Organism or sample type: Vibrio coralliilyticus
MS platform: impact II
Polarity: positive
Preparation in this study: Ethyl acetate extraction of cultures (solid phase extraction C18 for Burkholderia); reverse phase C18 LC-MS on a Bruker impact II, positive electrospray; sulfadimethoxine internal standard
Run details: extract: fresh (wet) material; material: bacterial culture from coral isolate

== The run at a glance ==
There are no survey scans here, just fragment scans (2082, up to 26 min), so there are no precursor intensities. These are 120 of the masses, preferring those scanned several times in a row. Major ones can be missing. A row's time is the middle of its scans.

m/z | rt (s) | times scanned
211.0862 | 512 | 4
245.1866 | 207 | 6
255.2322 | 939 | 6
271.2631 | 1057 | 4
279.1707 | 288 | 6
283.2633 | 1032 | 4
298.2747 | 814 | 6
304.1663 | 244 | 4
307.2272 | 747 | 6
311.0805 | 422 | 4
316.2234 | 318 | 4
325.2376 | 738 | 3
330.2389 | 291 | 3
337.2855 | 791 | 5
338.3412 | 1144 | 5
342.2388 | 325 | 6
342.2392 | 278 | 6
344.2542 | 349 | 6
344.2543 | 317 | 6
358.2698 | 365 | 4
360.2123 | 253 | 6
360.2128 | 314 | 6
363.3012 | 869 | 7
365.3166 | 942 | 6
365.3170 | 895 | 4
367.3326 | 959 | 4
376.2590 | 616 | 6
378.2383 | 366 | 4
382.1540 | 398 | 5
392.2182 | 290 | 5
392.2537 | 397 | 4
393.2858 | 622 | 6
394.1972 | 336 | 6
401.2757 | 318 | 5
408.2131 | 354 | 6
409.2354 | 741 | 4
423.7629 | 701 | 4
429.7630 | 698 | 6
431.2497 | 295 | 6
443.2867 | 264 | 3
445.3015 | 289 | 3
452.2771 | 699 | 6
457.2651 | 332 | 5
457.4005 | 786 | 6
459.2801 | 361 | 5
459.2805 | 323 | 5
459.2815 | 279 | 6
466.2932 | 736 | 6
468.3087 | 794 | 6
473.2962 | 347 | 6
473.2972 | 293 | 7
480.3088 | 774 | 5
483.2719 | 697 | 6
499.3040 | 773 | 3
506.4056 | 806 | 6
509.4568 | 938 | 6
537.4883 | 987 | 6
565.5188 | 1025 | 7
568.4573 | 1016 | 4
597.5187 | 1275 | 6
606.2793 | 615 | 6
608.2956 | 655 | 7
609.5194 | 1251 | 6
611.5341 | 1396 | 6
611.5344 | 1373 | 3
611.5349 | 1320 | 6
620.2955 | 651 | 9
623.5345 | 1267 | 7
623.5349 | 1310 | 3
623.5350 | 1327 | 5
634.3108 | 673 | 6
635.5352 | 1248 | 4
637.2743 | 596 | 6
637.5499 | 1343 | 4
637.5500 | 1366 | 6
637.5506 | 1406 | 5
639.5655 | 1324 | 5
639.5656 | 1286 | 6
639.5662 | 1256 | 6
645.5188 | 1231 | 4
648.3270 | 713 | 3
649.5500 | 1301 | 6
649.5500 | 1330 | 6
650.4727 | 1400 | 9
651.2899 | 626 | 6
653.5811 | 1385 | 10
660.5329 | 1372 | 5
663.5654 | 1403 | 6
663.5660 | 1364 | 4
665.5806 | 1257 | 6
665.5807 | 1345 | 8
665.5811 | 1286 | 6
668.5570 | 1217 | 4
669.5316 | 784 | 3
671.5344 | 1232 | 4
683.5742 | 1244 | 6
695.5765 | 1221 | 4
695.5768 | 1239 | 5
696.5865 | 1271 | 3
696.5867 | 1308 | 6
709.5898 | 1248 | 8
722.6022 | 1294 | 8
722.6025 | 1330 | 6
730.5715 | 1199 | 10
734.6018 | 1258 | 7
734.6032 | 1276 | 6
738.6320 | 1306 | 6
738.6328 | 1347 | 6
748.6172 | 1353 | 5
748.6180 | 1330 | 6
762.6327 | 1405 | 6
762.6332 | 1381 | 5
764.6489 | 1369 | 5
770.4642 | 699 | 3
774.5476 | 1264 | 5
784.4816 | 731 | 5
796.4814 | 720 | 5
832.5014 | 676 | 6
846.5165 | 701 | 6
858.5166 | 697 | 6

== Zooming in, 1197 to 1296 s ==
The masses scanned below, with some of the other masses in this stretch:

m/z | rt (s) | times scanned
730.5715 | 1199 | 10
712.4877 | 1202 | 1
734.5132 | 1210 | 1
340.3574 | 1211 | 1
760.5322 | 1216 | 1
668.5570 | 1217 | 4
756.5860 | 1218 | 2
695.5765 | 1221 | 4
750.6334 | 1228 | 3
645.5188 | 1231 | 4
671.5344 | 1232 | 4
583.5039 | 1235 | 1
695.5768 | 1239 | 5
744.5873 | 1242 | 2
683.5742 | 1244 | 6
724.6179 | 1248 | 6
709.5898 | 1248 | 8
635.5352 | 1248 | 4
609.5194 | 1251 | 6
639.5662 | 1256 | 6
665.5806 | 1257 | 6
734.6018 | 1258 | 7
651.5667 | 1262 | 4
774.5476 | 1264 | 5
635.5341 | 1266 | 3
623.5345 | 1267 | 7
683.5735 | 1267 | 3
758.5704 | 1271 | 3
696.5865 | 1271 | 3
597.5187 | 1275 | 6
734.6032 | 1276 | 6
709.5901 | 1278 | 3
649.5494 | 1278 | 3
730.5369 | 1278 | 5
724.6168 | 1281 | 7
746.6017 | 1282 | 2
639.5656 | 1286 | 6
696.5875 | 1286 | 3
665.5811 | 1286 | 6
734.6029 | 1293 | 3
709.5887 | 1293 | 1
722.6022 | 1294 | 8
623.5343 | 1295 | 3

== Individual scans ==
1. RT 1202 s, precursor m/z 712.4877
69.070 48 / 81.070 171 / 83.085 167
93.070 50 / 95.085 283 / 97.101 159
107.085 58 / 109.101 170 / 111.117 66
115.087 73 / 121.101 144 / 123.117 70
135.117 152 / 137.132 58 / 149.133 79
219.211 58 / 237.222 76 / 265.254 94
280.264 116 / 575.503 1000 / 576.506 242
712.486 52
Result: Likely the lipid PE 32:1 (C37H72NO8P, [M+Na]+). Another ion of the same compound would help confirm this. Confidence 0.80.
Peak assignments: 712.486 C37H72NNaO8P+ (precursor); 575.503 C35H68NaO4+; 280.264 C18H34NO+; 265.254 C18H33O+; 237.222 C16H29O+; 219.211 C16H27+; 149.133 C11H17+; 137.132 C10H17+; 135.117 C10H15+; 123.117 C9H15+; 121.101 C9H13+; 111.117 C8H15+; 109.101 C8H13+; 107.085 C8H11+; 97.101 C7H13+; 95.085 C7H11+; 93.070 C7H9+; 83.085 C6H11+; 81.070 C6H9+; 69.070 C5H9+

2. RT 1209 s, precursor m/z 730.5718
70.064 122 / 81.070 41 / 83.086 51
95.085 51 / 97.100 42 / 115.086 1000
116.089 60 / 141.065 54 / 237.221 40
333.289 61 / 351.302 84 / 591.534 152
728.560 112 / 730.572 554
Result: Fragments with one fitting formula: 141.065 C6H9N2O2+, 115.086 C5H11N2O+, 95.085 C7H11+, 83.086 C6H11+, 70.064 C4H8N+.

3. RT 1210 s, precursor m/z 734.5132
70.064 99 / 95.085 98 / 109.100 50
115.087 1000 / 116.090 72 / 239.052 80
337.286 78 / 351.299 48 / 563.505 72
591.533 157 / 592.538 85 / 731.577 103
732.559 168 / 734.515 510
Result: Fragments with one fitting formula: 115.087 C5H11N2O+, 95.085 C7H11+, 70.064 C4H8N+.

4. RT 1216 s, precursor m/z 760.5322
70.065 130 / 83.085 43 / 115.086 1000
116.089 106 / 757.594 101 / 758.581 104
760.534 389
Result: Fragments with one fitting formula: 115.086 C5H11N2O+, 70.065 C4H8N+.

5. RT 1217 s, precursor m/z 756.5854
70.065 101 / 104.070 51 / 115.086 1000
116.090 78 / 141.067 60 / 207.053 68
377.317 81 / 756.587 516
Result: Fragments with one fitting formula: 115.086 C5H11N2O+, 104.070 C4H10NO2+, 70.065 C4H8N+.

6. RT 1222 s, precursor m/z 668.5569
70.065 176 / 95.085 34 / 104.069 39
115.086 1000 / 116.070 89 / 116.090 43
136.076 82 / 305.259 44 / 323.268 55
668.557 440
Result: Fragments with one fitting formula: 116.070 C5H10NO2+, 115.086 C5H11N2O+, 70.065 C4H8N+. Commonly read as 70.065 (proline immonium), though other structures fit.

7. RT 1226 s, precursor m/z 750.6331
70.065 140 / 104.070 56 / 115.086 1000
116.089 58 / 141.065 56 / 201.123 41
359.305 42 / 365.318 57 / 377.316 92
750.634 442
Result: Fragments with one fitting formula: 141.065 C6H9N2O2+, 115.086 C5H11N2O+, 104.070 C4H10NO2+, 70.065 C4H8N+.

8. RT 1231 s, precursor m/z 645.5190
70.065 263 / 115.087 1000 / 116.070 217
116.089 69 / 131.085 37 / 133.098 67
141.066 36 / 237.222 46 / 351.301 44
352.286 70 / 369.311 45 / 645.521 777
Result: [M+H]+ of C39H68N2O5; a weak lead is CCC=CCC=CCC=CCC=CCCCCC(=O)OC(CCCCCCCC)CCCCCCC(=O)NC(CCCN)C(=O)O or something close to it. Confidence 0.56. Likely class: Carboxylic acids and derivatives.
Peak assignments: 645.521 C39H69N2O5+ (precursor); 369.311 C21H41N2O3+; 352.286 C21H38NO3+; 351.301 C21H39N2O2+; 237.222 C16H29O+; 133.098 C5H13N2O2+; 116.070 C5H10NO2+; 115.087 C5H11N2O+; 70.065 C4H8N+

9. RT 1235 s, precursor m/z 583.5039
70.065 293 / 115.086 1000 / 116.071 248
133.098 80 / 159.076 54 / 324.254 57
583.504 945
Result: [M+H]+ of C34H66N2O5; a weak lead is CCCCCCCCCCCCCCC(=O)OC(CCCCCC)CCCCCCC(=O)NC(CCCN)C(=O)O or something close to it. Confidence 0.53. Likely class: Carboxylic acids and derivatives.
Peak assignments: 583.504 C34H67N2O5+ (precursor); 324.254 C19H34NO3+; 159.076 C6H11N2O3+; 133.098 C5H13N2O2+; 116.071 C5H10NO2+; 115.086 C5H11N2O+; 70.065 C4H8N+
Ranked candidates for C34H66N2O5 [M+H]+: 0.15 CCCCCCCCCCCCCCC(=O)OC(CCCCCC)CCCCCCC(=O)NC(CCCN)C(=O)O; 0.05 CCCCCCCCCCCC(CC(=O)NC(CCCN)C(=O)O)OC(=O)CCCCCCCCCCCC(C)C (in silico); 0.80 other

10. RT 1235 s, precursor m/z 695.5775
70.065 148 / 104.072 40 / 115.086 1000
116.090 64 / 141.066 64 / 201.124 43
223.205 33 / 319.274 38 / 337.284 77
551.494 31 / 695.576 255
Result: Fragments with one fitting formula: 115.086 C5H11N2O+, 70.065 C4H8N+.

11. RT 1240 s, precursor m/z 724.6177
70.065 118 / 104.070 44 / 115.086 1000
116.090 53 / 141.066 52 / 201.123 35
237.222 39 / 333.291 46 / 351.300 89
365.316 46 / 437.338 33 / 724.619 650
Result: Fragments with one fitting formula: 141.066 C6H9N2O2+, 115.086 C5H11N2O+, 70.065 C4H8N+.

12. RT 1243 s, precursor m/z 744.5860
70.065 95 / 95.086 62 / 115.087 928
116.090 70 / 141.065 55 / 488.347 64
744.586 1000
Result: Fragments with one fitting formula: 115.087 C5H11N2O+, 95.086 C7H11+, 70.065 C4H8N+.

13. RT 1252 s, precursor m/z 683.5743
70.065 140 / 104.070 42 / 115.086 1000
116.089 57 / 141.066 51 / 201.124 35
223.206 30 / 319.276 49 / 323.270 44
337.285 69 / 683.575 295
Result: Fragments with one fitting formula: 115.086 C5H11N2O+, 70.065 C4H8N+.

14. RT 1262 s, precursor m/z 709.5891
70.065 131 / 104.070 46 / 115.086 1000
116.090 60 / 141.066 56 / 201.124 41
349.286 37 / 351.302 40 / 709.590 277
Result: Fragments with one fitting formula: 141.066 C6H9N2O2+, 115.086 C5H11N2O+, 70.065 C4H8N+.

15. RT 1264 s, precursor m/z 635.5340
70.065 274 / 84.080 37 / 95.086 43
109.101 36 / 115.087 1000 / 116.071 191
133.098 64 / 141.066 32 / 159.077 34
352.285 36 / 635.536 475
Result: Best ion formula, uncertain: C38H71N2O5+. Confidence 0.69.
Peak assignments: 635.536 C38H71N2O5+ (precursor); 133.098 C5H13N2O2+; 116.071 C5H10NO2+; 115.087 C5H11N2O+; 95.086 C7H11+; 70.065 C4H8N+
Ranked candidates for C38H70N2O5 [M+H]+: 0.06 CCCCCC=CCC=CCCCCCCCCCCCC(=O)OC(CCCC)CCCCCC(=O)NC(CCCN)C(=O)O; 0.04 CCCCCCC=CCC=CCCCCCCCC(=O)OC(CCCCCC)CCCCCCC(=O)NC(CCCN)C(=O)O; 0.04 CCCCCC=CCC=CCCCCCCCCCC(=O)OC(CCCCCC)CCCCCC(=O)NC(CCCN)C(=O)O; 0.04 CCCCCCC=CCC=CCCCCCCCCCC(=O)OC(CCCCC)CCCCCC(=O)NC(CCCN)C(=O)O; 0.82 other

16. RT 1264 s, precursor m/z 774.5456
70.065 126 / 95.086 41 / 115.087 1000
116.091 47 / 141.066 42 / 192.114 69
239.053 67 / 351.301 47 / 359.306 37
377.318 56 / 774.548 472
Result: Fragments with one fitting formula: 115.087 C5H11N2O+, 70.065 C4H8N+.

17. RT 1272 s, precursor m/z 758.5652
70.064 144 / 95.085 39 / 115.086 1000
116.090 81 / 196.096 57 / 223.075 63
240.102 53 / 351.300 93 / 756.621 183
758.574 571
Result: Fragments with one fitting formula: 115.086 C5H11N2O+, 70.064 C4H8N+.

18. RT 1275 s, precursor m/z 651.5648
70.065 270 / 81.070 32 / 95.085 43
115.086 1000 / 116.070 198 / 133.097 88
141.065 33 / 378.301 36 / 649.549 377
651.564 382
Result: [M+H]+ of C39H74N2O5; a weak lead is CCCCCCCCC=CCCCCCCCCCCCC(=O)OC(CCCCC)CCCCCC(=O)NC(CCCN)C(=O)O or something close to it. Confidence 0.52.
Peak assignments: 651.564 C39H75N2O5+ (precursor); 133.097 C5H13N2O2+; 116.070 C5H10NO2+; 115.086 C5H11N2O+; 95.085 C7H11+; 70.065 C4H8N+

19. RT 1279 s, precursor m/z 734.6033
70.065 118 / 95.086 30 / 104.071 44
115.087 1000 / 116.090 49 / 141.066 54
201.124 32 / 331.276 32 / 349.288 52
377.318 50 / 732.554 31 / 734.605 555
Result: Fragments with one fitting formula: 141.066 C6H9N2O2+, 115.087 C5H11N2O+, 70.065 C4H8N+.

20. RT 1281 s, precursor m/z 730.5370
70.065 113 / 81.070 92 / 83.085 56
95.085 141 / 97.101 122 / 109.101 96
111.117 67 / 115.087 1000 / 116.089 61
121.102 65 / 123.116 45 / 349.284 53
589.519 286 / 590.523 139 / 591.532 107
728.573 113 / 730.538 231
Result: Best ion formula, uncertain: C40H77NO8P+.

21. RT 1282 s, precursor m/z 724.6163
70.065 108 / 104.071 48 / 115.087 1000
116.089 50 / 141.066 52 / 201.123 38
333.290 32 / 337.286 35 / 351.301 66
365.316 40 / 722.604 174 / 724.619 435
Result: Fragments with one fitting formula: 115.087 C5H11N2O+, 70.065 C4H8N+.

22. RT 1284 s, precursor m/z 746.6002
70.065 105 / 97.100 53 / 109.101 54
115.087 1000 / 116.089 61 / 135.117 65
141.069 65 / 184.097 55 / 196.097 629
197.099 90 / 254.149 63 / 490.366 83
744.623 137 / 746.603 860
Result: Fragments with one fitting formula: 135.117 C10H15+, 115.087 C5H11N2O+, 109.101 C8H13+, 97.100 C7H13+, 70.065 C4H8N+.

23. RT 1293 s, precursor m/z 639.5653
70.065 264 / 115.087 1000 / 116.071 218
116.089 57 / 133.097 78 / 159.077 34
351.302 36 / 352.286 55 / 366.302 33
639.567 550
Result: Likely formula C38H74N2O5 ([M+H]+, ion C38H75N2O5+). Confidence 0.99.
Peak assignments: 639.567 C38H75N2O5+ (precursor); 352.286 C21H38NO3+; 133.097 C5H13N2O2+; 116.071 C5H10NO2+; 115.087 C5H11N2O+; 70.065 C4H8N+
Ranked candidates for C38H74N2O5 [M+H]+: 0.08 CCCCCCCCCCCCCCCCC(=O)OC(CCCCCCCCCCCCC)CC(=O)NC(CCCN)C(=O)O (in silico); 0.03 CCCCCCCCCCCCCCCCC(=O)OC(CCCCCCCC)CCCCCCC(=O)NC(CCCN)C(=O)O; 0.03 CC(C)CCCCCCCCCCCCCC(=O)OC(CCCCCCCCCCC(C)C)CC(=O)NC(CCCN)C(=O)O (in silico); 0.86 other

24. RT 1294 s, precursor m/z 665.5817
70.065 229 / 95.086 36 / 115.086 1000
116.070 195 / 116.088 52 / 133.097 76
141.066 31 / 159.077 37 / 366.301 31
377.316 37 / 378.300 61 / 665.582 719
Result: [M+H]+ of C40H76N2O5; a weak lead is CCCCCCCCCC=CCCCCCCCCCC(=O)OC(CCCCCC)CCCCCCC(=O)NC(CCCN)C(=O)O or something close to it. Confidence 0.52. Likely class: Carboxylic acids and derivatives.
Peak assignments: 665.582 C40H77N2O5+ (precursor); 378.300 C23H40NO3+; 133.097 C5H13N2O2+; 116.070 C5H10NO2+; 115.086 C5H11N2O+; 70.065 C4H8N+

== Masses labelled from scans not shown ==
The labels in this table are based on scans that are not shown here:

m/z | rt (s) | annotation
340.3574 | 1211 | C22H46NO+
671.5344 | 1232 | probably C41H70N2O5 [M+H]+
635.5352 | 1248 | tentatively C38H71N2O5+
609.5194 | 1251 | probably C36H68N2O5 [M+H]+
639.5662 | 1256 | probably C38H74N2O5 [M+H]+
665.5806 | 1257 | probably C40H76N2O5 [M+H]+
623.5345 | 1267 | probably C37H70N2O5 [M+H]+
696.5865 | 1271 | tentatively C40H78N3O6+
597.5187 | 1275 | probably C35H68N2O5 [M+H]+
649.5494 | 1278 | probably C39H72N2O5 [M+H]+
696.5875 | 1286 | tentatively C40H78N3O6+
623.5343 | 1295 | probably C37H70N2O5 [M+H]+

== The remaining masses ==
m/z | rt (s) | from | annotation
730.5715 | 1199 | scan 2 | unassigned
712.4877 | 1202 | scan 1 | likely PE 32:1, C37H72NO8P [M+Na]+
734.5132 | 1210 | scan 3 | unassigned
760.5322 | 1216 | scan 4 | unassigned
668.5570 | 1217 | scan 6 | unassigned
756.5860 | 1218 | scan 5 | unassigned
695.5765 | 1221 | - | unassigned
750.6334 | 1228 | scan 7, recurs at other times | unassigned (perhaps background, or a peak's tail)
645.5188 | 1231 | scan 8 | tentatively CCC=CCC=CCC=CCC=CCCCCC(=O)OC(CCCCCCCC)CCCCCCC(=O)NC(CCCN)C(=O)O or an isomer, C39H68N2O5 [M+H]+
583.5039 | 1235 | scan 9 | tentatively CCCCCCCCCCCCCCC(=O)OC(CCCCCC)CCCCCCC(=O)NC(CCCN)C(=O)O or an isomer, C34H66N2O5 [M+H]+
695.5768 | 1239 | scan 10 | unassigned
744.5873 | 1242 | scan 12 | unassigned
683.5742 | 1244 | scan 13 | unassigned
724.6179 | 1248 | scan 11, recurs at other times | unassigned (perhaps background, or a peak's tail)
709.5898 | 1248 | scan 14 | unassigned
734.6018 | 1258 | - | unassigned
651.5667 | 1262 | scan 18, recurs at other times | tentatively CCCCCCCCC=CCCCCCCCCCCCC(=O)OC(CCCCC)CCCCCC(=O)NC(CCCN)C(=O)O or an isomer, C39H74N2O5 [M+H]+ (perhaps background, or a peak's tail)
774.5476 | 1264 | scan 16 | unassigned
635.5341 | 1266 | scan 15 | tentatively C38H71N2O5+
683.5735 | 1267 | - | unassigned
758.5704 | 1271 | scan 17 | unassigned
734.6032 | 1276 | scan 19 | unassigned
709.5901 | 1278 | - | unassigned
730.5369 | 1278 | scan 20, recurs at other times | tentatively C40H77NO8P+ (perhaps background, or a peak's tail)
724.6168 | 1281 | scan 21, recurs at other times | unassigned (perhaps background, or a peak's tail)
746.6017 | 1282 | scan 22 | unassigned
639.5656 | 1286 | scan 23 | probably C38H74N2O5 [M+H]+
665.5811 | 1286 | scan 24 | tentatively CCCCCCCCCC=CCCCCCCCCCC(=O)OC(CCCCCC)CCCCCCC(=O)NC(CCCN)C(=O)O or an isomer, C40H76N2O5 [M+H]+
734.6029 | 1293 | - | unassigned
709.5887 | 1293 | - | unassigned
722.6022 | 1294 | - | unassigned